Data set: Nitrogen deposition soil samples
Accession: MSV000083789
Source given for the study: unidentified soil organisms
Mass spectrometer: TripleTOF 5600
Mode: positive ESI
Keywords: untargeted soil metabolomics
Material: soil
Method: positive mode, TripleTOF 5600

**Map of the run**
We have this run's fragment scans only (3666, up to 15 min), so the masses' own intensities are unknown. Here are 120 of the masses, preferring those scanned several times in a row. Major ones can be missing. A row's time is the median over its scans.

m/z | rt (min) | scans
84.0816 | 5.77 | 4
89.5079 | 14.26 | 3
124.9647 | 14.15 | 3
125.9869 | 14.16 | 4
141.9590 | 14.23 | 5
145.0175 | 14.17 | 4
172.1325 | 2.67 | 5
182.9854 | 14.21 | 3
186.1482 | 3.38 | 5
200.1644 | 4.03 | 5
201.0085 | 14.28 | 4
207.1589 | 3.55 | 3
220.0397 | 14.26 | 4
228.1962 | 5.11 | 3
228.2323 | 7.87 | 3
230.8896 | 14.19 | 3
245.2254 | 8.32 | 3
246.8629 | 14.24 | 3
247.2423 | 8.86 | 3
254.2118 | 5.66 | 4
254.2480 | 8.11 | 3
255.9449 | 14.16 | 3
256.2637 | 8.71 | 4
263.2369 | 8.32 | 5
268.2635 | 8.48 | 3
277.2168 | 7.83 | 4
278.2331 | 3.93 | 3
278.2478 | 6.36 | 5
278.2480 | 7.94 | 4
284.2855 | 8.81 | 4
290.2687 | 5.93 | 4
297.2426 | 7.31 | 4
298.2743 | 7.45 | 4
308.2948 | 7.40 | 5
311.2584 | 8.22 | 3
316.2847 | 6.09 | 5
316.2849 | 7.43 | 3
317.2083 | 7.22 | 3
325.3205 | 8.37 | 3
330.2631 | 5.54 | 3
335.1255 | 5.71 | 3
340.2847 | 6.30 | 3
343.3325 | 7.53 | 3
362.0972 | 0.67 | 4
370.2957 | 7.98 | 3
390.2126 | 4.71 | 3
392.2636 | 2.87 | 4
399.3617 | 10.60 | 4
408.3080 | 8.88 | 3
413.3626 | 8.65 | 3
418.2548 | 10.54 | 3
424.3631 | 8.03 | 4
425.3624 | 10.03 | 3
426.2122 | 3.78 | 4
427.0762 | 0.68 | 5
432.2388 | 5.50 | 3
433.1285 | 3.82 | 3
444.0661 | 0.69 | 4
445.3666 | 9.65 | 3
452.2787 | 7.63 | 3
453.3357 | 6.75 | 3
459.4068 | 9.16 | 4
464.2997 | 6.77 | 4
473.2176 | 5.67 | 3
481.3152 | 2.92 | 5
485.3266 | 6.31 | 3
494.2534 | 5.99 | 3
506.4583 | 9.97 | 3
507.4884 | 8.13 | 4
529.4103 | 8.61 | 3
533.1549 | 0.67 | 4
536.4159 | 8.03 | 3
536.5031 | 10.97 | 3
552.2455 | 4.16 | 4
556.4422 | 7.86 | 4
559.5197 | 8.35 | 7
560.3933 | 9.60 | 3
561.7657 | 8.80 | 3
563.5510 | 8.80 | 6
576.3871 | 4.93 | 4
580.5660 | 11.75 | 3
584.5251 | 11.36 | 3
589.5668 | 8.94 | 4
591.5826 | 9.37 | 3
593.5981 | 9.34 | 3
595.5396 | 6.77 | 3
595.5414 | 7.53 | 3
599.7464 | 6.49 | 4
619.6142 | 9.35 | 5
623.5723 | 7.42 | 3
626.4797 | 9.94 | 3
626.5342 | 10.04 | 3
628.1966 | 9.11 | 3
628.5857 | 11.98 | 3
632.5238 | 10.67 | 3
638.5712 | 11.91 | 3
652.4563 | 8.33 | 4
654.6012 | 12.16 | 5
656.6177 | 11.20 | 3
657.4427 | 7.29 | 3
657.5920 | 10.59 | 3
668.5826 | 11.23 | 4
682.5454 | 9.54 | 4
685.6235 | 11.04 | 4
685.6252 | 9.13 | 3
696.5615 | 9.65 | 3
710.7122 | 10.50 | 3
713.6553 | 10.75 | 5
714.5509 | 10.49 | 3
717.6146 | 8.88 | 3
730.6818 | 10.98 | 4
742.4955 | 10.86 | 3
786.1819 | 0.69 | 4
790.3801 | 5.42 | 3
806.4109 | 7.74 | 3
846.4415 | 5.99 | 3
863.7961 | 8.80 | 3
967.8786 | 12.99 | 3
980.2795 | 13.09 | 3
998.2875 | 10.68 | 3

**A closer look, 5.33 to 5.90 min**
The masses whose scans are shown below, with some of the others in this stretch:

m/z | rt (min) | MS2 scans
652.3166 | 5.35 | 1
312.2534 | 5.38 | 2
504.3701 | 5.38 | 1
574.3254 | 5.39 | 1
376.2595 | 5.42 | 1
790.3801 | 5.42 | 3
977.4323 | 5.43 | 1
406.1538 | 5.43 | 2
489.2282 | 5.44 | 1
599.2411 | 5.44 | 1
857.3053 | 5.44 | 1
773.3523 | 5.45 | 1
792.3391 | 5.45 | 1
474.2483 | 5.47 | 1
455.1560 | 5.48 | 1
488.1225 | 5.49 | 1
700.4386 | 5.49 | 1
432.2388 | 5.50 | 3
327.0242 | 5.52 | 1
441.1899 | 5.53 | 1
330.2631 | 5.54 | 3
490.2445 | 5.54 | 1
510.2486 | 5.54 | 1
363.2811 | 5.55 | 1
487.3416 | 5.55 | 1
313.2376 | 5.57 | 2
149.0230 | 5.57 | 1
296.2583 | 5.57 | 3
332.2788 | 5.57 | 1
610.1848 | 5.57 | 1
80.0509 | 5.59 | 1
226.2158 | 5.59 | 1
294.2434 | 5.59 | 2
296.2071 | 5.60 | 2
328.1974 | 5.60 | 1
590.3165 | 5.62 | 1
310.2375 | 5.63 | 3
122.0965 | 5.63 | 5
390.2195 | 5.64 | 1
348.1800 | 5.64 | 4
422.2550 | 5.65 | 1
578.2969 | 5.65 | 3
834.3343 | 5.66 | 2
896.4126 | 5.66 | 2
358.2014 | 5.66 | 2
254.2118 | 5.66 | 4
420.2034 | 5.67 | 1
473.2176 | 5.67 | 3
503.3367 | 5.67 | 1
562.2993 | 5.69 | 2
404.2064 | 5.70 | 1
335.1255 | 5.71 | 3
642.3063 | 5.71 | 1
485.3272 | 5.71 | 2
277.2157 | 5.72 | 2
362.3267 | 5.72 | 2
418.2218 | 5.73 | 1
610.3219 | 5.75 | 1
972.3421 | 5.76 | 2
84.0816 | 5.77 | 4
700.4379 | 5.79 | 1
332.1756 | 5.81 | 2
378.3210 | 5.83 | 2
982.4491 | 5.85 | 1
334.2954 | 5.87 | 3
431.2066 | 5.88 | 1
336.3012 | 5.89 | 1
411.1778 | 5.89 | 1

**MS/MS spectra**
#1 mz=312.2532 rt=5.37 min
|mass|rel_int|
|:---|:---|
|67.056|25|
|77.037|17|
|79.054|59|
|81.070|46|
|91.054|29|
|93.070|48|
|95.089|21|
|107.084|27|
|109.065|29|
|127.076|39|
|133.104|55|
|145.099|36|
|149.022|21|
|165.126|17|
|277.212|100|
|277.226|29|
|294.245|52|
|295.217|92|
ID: Ion formula C18H34NO3+; adduct and structure open. This ion alone may not settle the call.

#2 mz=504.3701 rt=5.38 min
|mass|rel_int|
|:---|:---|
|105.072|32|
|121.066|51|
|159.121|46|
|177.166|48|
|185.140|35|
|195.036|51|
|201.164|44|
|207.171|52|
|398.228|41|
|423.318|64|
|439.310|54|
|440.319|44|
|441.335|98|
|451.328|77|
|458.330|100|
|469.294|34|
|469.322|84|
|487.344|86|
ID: Precursor loses NH3 to 487.344, C2H6O to 458.330. Fragment formulas: 458.330 C28H44NO4+, 441.335 C29H45O3+. Tentative composition C30H50NO5+.

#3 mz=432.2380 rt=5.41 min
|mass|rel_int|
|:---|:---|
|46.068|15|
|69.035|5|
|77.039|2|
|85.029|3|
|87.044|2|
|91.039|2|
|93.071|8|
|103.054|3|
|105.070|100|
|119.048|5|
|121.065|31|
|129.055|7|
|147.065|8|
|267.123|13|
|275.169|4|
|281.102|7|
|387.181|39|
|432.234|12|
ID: Precursor loses C2H7N to 387.181. Assigned ions: 387.181 C22H27O6+, 105.070 C8H9+. Tentative composition C24H34NO6+.

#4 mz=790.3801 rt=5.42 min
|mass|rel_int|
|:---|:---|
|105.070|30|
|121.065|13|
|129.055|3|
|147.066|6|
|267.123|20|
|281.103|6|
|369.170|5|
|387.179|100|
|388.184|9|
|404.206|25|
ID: Tentative composition C44H56NO12+. This ion alone may not settle the call.

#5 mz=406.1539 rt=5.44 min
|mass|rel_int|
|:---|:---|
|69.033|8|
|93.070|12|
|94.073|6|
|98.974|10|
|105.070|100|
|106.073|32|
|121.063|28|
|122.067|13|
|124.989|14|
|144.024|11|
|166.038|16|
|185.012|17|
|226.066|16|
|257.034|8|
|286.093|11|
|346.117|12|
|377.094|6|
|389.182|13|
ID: Small ions: 105.070 C8H9+, 93.070 C7H9+. No formula scored well. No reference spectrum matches.

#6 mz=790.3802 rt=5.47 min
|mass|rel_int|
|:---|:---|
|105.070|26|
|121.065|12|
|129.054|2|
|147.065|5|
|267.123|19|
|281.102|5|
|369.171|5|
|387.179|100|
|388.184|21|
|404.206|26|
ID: Tentative composition C44H56NO12+. This ion alone may not settle the call.

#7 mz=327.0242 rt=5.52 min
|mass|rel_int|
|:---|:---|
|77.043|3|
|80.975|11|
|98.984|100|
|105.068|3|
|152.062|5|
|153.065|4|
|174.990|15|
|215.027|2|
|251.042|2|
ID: Tentative composition C6H17O11P2+.
Ranked candidates for C6H16O11P2 [M+H]+:
- 34% O=P(O)(O)OCC(O)COP(=O)(O)OCC(O)CO
- 7% O=P(O)(O)OCC(CO)OP(=O)(O)OCC(O)CO
- 59% not listed

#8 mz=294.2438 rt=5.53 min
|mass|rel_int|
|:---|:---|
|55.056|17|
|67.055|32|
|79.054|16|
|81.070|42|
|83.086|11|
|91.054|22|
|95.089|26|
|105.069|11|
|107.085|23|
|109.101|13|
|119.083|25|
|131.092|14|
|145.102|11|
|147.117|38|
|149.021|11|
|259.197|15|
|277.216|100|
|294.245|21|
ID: Precursor loses NH3 to 277.216. Peaks explained: 277.216 C18H29O2+, 147.117 C11H15+, 81.070 C6H9+, 67.055 C5H7+. Tentative composition C18H32NO2+.

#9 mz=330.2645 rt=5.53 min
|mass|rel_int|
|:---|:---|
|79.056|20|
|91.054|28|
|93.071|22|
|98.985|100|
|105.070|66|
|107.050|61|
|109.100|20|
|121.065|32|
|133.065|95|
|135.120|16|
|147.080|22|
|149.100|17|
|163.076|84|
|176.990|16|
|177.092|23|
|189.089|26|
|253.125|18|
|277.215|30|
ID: Peaks explained: 277.215 C18H29O2+, 163.076 C10H11O2+, 133.065 C9H9O+, 121.065 C8H9O+, 107.050 C7H7O+, 105.070 C8H9+. Tentative composition C18H36NO4+.

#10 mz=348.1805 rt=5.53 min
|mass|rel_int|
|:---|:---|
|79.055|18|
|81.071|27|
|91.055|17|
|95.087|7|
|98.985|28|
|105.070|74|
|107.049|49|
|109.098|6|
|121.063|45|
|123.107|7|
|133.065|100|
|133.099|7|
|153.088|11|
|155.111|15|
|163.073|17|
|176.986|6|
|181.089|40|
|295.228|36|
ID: Ion formula C19H26NO5+; adduct and structure open. A better scan would help confirm this.

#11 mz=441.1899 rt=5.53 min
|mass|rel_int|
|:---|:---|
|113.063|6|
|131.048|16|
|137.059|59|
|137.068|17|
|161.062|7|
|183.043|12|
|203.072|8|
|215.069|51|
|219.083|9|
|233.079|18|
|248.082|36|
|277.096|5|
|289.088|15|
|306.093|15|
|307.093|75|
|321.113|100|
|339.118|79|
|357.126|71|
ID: Fragment formulas: 321.113 C20H17O4+, 215.069 C13H11O3+, 137.059 C8H9O2+. Tentatively COc1cc(C2Oc3c(OC)cc(C=CC=O)cc3C2COC(=O)CC(C)C)ccc1O (C25H28O7, [M+H]+).

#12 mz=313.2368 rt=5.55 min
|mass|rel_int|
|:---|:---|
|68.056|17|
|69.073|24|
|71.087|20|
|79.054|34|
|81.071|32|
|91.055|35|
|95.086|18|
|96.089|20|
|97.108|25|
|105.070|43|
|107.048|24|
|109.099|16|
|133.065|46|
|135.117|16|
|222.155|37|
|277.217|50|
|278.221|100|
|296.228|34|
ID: Precursor loses 2 H2O to 277.217. Fragments: 277.217 C18H29O2+, 133.065 C9H9O+. C18H33O4+; most likely C18H32O4 as [M+H]+. No structure assigned. Some main peaks are unassigned, so the spectrum may be mixed.

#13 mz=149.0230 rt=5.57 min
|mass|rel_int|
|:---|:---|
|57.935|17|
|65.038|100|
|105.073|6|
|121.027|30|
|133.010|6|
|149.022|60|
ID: Assigned product ions: 121.027 C7H5O2+, 65.038 C5H5+. Ion formula C8H5O3+; adduct and structure open. Possibly formed in the source.

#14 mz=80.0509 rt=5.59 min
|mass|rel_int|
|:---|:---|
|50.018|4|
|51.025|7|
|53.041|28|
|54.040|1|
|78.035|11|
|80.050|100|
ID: Precursor loses HCN to 53.041. Small ions: 78.035 C5H4N+. No formula scored well. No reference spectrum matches.

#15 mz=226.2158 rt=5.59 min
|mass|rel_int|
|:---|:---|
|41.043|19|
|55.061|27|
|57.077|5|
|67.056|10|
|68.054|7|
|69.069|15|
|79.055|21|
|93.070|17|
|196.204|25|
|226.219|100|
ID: Precursor loses CH2O to 196.204. Small ions: 69.069 C5H9+. No formula scored well. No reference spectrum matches.

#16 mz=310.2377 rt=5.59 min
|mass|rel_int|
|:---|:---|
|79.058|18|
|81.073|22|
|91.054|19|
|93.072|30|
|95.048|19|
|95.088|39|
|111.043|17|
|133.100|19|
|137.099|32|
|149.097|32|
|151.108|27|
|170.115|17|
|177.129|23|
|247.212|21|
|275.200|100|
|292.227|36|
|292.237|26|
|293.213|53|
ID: Precursor loses NH3 to 293.213, H2O to 292.227, H2O + NH3 to 275.200. Assigned ions: 293.213 C18H29O3+, 292.227 C18H30NO2+, 275.200 C18H27O2+. Ion formula C18H32NO3+; adduct and structure open.

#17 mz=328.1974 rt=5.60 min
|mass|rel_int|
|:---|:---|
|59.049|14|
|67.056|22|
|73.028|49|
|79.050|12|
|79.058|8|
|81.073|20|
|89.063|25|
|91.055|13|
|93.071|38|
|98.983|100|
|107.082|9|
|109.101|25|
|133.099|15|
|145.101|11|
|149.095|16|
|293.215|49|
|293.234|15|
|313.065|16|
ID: Small ions: 145.101 C11H13+, 91.055 C7H7+, 73.028 C3H5O2+, 59.049 C3H7O+. No formula scored well. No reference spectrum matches.

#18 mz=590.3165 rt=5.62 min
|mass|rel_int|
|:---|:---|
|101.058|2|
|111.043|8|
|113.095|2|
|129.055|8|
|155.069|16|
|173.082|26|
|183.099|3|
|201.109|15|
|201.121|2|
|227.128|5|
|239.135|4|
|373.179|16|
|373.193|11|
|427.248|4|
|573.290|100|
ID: Assigned ions: 573.290 C28H45O12+, 427.248 C26H35O5+, 227.128 C12H19O4+, 173.082 C8H13O4+, 129.055 C6H9O3+, 111.043 C6H7O2+. C28H48NO12+; most likely C28H44O12 as [M+NH4]+. No structure assigned.
Ranked candidates for C28H44O12 [M+NH4]+:
- 11% O=C1CCCCC(=O)OCCCCOC(=O)CCC(=O)OCCCCOC(=O)CCCCC(=O)OCCCCO1 (in silico)
- 89% not listed

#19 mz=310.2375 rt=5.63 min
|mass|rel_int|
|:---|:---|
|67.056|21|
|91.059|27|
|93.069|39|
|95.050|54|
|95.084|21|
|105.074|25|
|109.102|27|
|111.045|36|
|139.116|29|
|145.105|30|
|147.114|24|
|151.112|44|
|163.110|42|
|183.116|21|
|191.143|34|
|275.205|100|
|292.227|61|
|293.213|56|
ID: Precursor loses H2O to 292.227. Assigned ions: 293.213 C18H29O3+, 292.227 C18H30NO2+, 151.112 C10H15O+, 95.050 C6H7O+. Ion formula C18H32NO3+; adduct and structure open.

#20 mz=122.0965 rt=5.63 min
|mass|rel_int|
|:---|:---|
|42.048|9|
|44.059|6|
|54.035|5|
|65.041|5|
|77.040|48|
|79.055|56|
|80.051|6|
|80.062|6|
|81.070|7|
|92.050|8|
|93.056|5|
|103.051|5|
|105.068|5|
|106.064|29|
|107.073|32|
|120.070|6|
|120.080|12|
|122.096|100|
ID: C8H12N+; most likely C8H11N as [M+H]+. No structure assigned. Class: Pyridines and derivatives.
Ranked candidates for C8H11N [M+H]+:
- 38% 2,4,6-Trimethylpyridine, Cc1cc(C)nc(C)c1
- 6% 2,3,6-trimethylpyridine, Cc1ccc(C)c(C)n1
- 56% not listed

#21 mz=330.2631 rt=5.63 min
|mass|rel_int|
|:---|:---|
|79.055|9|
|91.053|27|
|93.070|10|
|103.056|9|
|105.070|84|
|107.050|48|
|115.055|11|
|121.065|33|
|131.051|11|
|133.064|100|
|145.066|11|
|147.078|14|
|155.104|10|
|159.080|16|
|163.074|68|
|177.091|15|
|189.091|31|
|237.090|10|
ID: Elutes with scan 12, and together they fit one molecule, C18H32O4, as [M+H]+ there and [M+NH4]+ here. The ion is then C18H36NO4+.

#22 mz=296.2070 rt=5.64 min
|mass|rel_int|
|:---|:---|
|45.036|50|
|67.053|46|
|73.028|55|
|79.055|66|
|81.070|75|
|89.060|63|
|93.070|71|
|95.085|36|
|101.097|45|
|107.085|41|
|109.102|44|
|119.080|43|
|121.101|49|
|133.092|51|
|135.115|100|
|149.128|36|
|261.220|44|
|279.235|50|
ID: Small ions: 93.070 C7H9+, 89.060 C4H9O2+, 81.070 C6H9+, 79.055 C6H7+, 73.028 C3H5O2+. No formula scored well. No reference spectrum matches.

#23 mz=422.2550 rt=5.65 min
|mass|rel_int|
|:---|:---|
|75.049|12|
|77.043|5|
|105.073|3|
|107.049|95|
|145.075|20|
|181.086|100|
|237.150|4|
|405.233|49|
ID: Assigned product ions: 237.150 C14H21O3+, 181.086 C10H13O3+, 107.049 C7H7O+. C23H36NO6+; most likely C23H32O6 as [M+NH4]+. No structure assigned.

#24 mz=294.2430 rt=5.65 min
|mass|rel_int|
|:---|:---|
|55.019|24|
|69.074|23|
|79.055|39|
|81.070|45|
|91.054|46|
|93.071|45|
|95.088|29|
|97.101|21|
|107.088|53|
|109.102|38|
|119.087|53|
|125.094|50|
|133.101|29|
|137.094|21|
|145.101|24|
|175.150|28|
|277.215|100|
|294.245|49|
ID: Assigned ions: 277.215 C18H29O2+, 119.087 C9H11+, 93.071 C7H9+, 91.054 C7H7+, 81.070 C6H9+, 79.055 C6H7+. Ion formula C18H32NO2+; adduct and structure open.

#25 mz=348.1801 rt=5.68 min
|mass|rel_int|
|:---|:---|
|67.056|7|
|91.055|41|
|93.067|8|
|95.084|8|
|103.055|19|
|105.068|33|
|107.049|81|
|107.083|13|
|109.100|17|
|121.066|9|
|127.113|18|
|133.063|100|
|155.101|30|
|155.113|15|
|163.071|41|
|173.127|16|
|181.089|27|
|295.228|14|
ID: Ion formula C19H26NO5+; adduct and structure open. A better scan would help confirm this.

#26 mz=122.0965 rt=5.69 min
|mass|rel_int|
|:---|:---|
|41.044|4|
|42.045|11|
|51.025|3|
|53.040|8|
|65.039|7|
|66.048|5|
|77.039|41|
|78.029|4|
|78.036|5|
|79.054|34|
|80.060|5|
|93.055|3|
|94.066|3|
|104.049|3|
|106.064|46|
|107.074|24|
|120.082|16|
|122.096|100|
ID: Precursor loses C2H7N to 77.039. C8H12N+; most likely C8H11N as [M+H]+. No structure assigned. Class: Pyridines and derivatives. A better scan would help confirm this.
Ranked candidates for C8H11N [M+H]+:
- 43% 2,4,6-Trimethylpyridine, Cc1cc(C)nc(C)c1
- 6% 2,3,6-trimethylpyridine, Cc1ccc(C)c(C)n1
- 51% not listed

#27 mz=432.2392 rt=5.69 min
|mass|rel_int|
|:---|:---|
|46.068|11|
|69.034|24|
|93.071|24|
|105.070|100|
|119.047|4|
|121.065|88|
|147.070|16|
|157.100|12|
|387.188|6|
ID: Fragment formulas: 121.065 C8H9O+, 105.070 C8H9+, 93.071 C7H9+, 69.034 C4H5O+. Tentative composition C24H34NO6+.

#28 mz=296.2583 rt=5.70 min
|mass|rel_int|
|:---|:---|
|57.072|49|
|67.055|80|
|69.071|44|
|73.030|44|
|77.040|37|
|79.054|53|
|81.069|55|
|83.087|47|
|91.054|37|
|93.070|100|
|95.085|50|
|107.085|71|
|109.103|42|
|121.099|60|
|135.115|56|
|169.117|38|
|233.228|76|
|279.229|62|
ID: Tentative composition C18H34NO2+. A better scan would help confirm this.

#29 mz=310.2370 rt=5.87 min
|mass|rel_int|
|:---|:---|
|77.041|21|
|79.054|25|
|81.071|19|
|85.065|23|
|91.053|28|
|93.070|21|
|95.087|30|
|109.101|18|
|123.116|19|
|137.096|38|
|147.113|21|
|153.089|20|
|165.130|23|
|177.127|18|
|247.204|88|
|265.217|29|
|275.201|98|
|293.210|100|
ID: Fragments: 293.210 C18H29O3+, 275.201 C18H27O2+, 265.217 C17H29O2+, 247.204 C17H27O+, 137.096 C9H13O+, 95.087 C7H11+. Ion formula C18H32NO3+; adduct and structure open.

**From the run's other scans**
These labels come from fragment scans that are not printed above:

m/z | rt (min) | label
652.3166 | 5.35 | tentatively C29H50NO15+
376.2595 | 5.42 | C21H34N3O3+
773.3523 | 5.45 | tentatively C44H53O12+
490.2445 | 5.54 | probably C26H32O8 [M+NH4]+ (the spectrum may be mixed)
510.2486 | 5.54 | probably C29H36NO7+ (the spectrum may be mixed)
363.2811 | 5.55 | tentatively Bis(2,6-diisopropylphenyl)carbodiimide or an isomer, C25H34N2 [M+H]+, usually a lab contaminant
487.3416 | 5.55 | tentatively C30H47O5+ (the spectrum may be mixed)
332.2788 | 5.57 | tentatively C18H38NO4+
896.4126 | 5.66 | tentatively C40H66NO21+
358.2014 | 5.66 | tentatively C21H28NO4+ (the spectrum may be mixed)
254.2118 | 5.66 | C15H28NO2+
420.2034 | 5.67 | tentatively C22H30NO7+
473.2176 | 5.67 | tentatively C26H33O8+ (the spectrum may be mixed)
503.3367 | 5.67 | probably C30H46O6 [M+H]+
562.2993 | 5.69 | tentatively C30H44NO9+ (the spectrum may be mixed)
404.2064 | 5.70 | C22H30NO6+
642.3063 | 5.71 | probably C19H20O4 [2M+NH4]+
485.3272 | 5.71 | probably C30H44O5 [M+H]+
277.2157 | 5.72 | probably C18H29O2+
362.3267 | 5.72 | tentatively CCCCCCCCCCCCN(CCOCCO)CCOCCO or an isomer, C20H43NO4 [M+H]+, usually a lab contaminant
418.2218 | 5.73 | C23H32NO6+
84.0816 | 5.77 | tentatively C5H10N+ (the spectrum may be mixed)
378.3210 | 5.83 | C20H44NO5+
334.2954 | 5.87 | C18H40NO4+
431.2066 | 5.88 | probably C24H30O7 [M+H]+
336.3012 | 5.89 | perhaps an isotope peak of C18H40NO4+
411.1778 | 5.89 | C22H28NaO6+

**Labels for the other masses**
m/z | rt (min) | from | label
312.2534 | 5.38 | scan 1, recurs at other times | probably C18H34NO3+ (perhaps background, or a peak's tail)
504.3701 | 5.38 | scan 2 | tentatively C30H50NO5+
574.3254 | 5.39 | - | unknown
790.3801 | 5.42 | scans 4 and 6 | tentatively C44H56NO12+
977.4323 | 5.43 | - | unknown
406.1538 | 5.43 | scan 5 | unknown
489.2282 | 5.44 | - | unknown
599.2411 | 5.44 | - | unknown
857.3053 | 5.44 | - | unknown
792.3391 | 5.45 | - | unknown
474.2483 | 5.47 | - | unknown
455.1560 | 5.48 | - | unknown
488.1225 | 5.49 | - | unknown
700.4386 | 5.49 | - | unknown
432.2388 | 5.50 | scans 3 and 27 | tentatively C24H34NO6+
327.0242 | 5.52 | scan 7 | tentatively C6H17O11P2+
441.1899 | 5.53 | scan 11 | tentatively COc1cc(C2Oc3c(OC)cc(C=CC=O)cc3C2COC(=O)CC(C)C)ccc1O, C25H28O7 [M+H]+
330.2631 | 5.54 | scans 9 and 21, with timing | probably [M+NH4]+ of the molecule that gives 313.2376 (C18H32O4)
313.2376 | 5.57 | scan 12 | probably C18H32O4 [M+H]+ (the spectrum may be mixed)
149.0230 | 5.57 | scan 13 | C8H5O3+
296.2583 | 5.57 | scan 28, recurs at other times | tentatively C18H34NO2+ (perhaps background, or a peak's tail)
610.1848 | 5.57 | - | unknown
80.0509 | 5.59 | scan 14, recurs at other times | unknown (perhaps background, or a peak's tail)
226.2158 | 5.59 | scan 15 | unknown
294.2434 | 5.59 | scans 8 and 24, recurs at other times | tentatively C18H32NO2+ (perhaps background, or a peak's tail)
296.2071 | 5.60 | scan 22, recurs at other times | unknown (perhaps background, or a peak's tail)
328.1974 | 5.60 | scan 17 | unknown
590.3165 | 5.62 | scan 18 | probably C28H44O12 [M+NH4]+
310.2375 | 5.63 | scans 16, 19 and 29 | probably C18H32NO3+
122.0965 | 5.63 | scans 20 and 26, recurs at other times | probably C8H11N [M+H]+ (perhaps background, or a peak's tail)
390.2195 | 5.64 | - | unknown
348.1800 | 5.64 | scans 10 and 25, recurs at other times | probably C19H26NO5+ (perhaps background, or a peak's tail)
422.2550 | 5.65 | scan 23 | probably C23H32O6 [M+NH4]+
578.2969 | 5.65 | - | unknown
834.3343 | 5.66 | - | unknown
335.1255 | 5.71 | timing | probably [M+Na]+ of the molecule that gives 642.3063 (C19H20O4)
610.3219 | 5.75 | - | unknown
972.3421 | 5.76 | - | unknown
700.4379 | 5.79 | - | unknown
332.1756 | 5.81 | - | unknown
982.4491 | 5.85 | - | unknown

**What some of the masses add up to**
- At 5.57 min, 2 masses probably come from one molecule, C18H32O4: 313.2376 [M+H]+ and 330.2631 [M+NH4]+.
- At 5.71 min, 2 masses probably come from one molecule, C19H20O4: 642.3063 [2M+NH4]+ and 335.1255 [M+Na]+.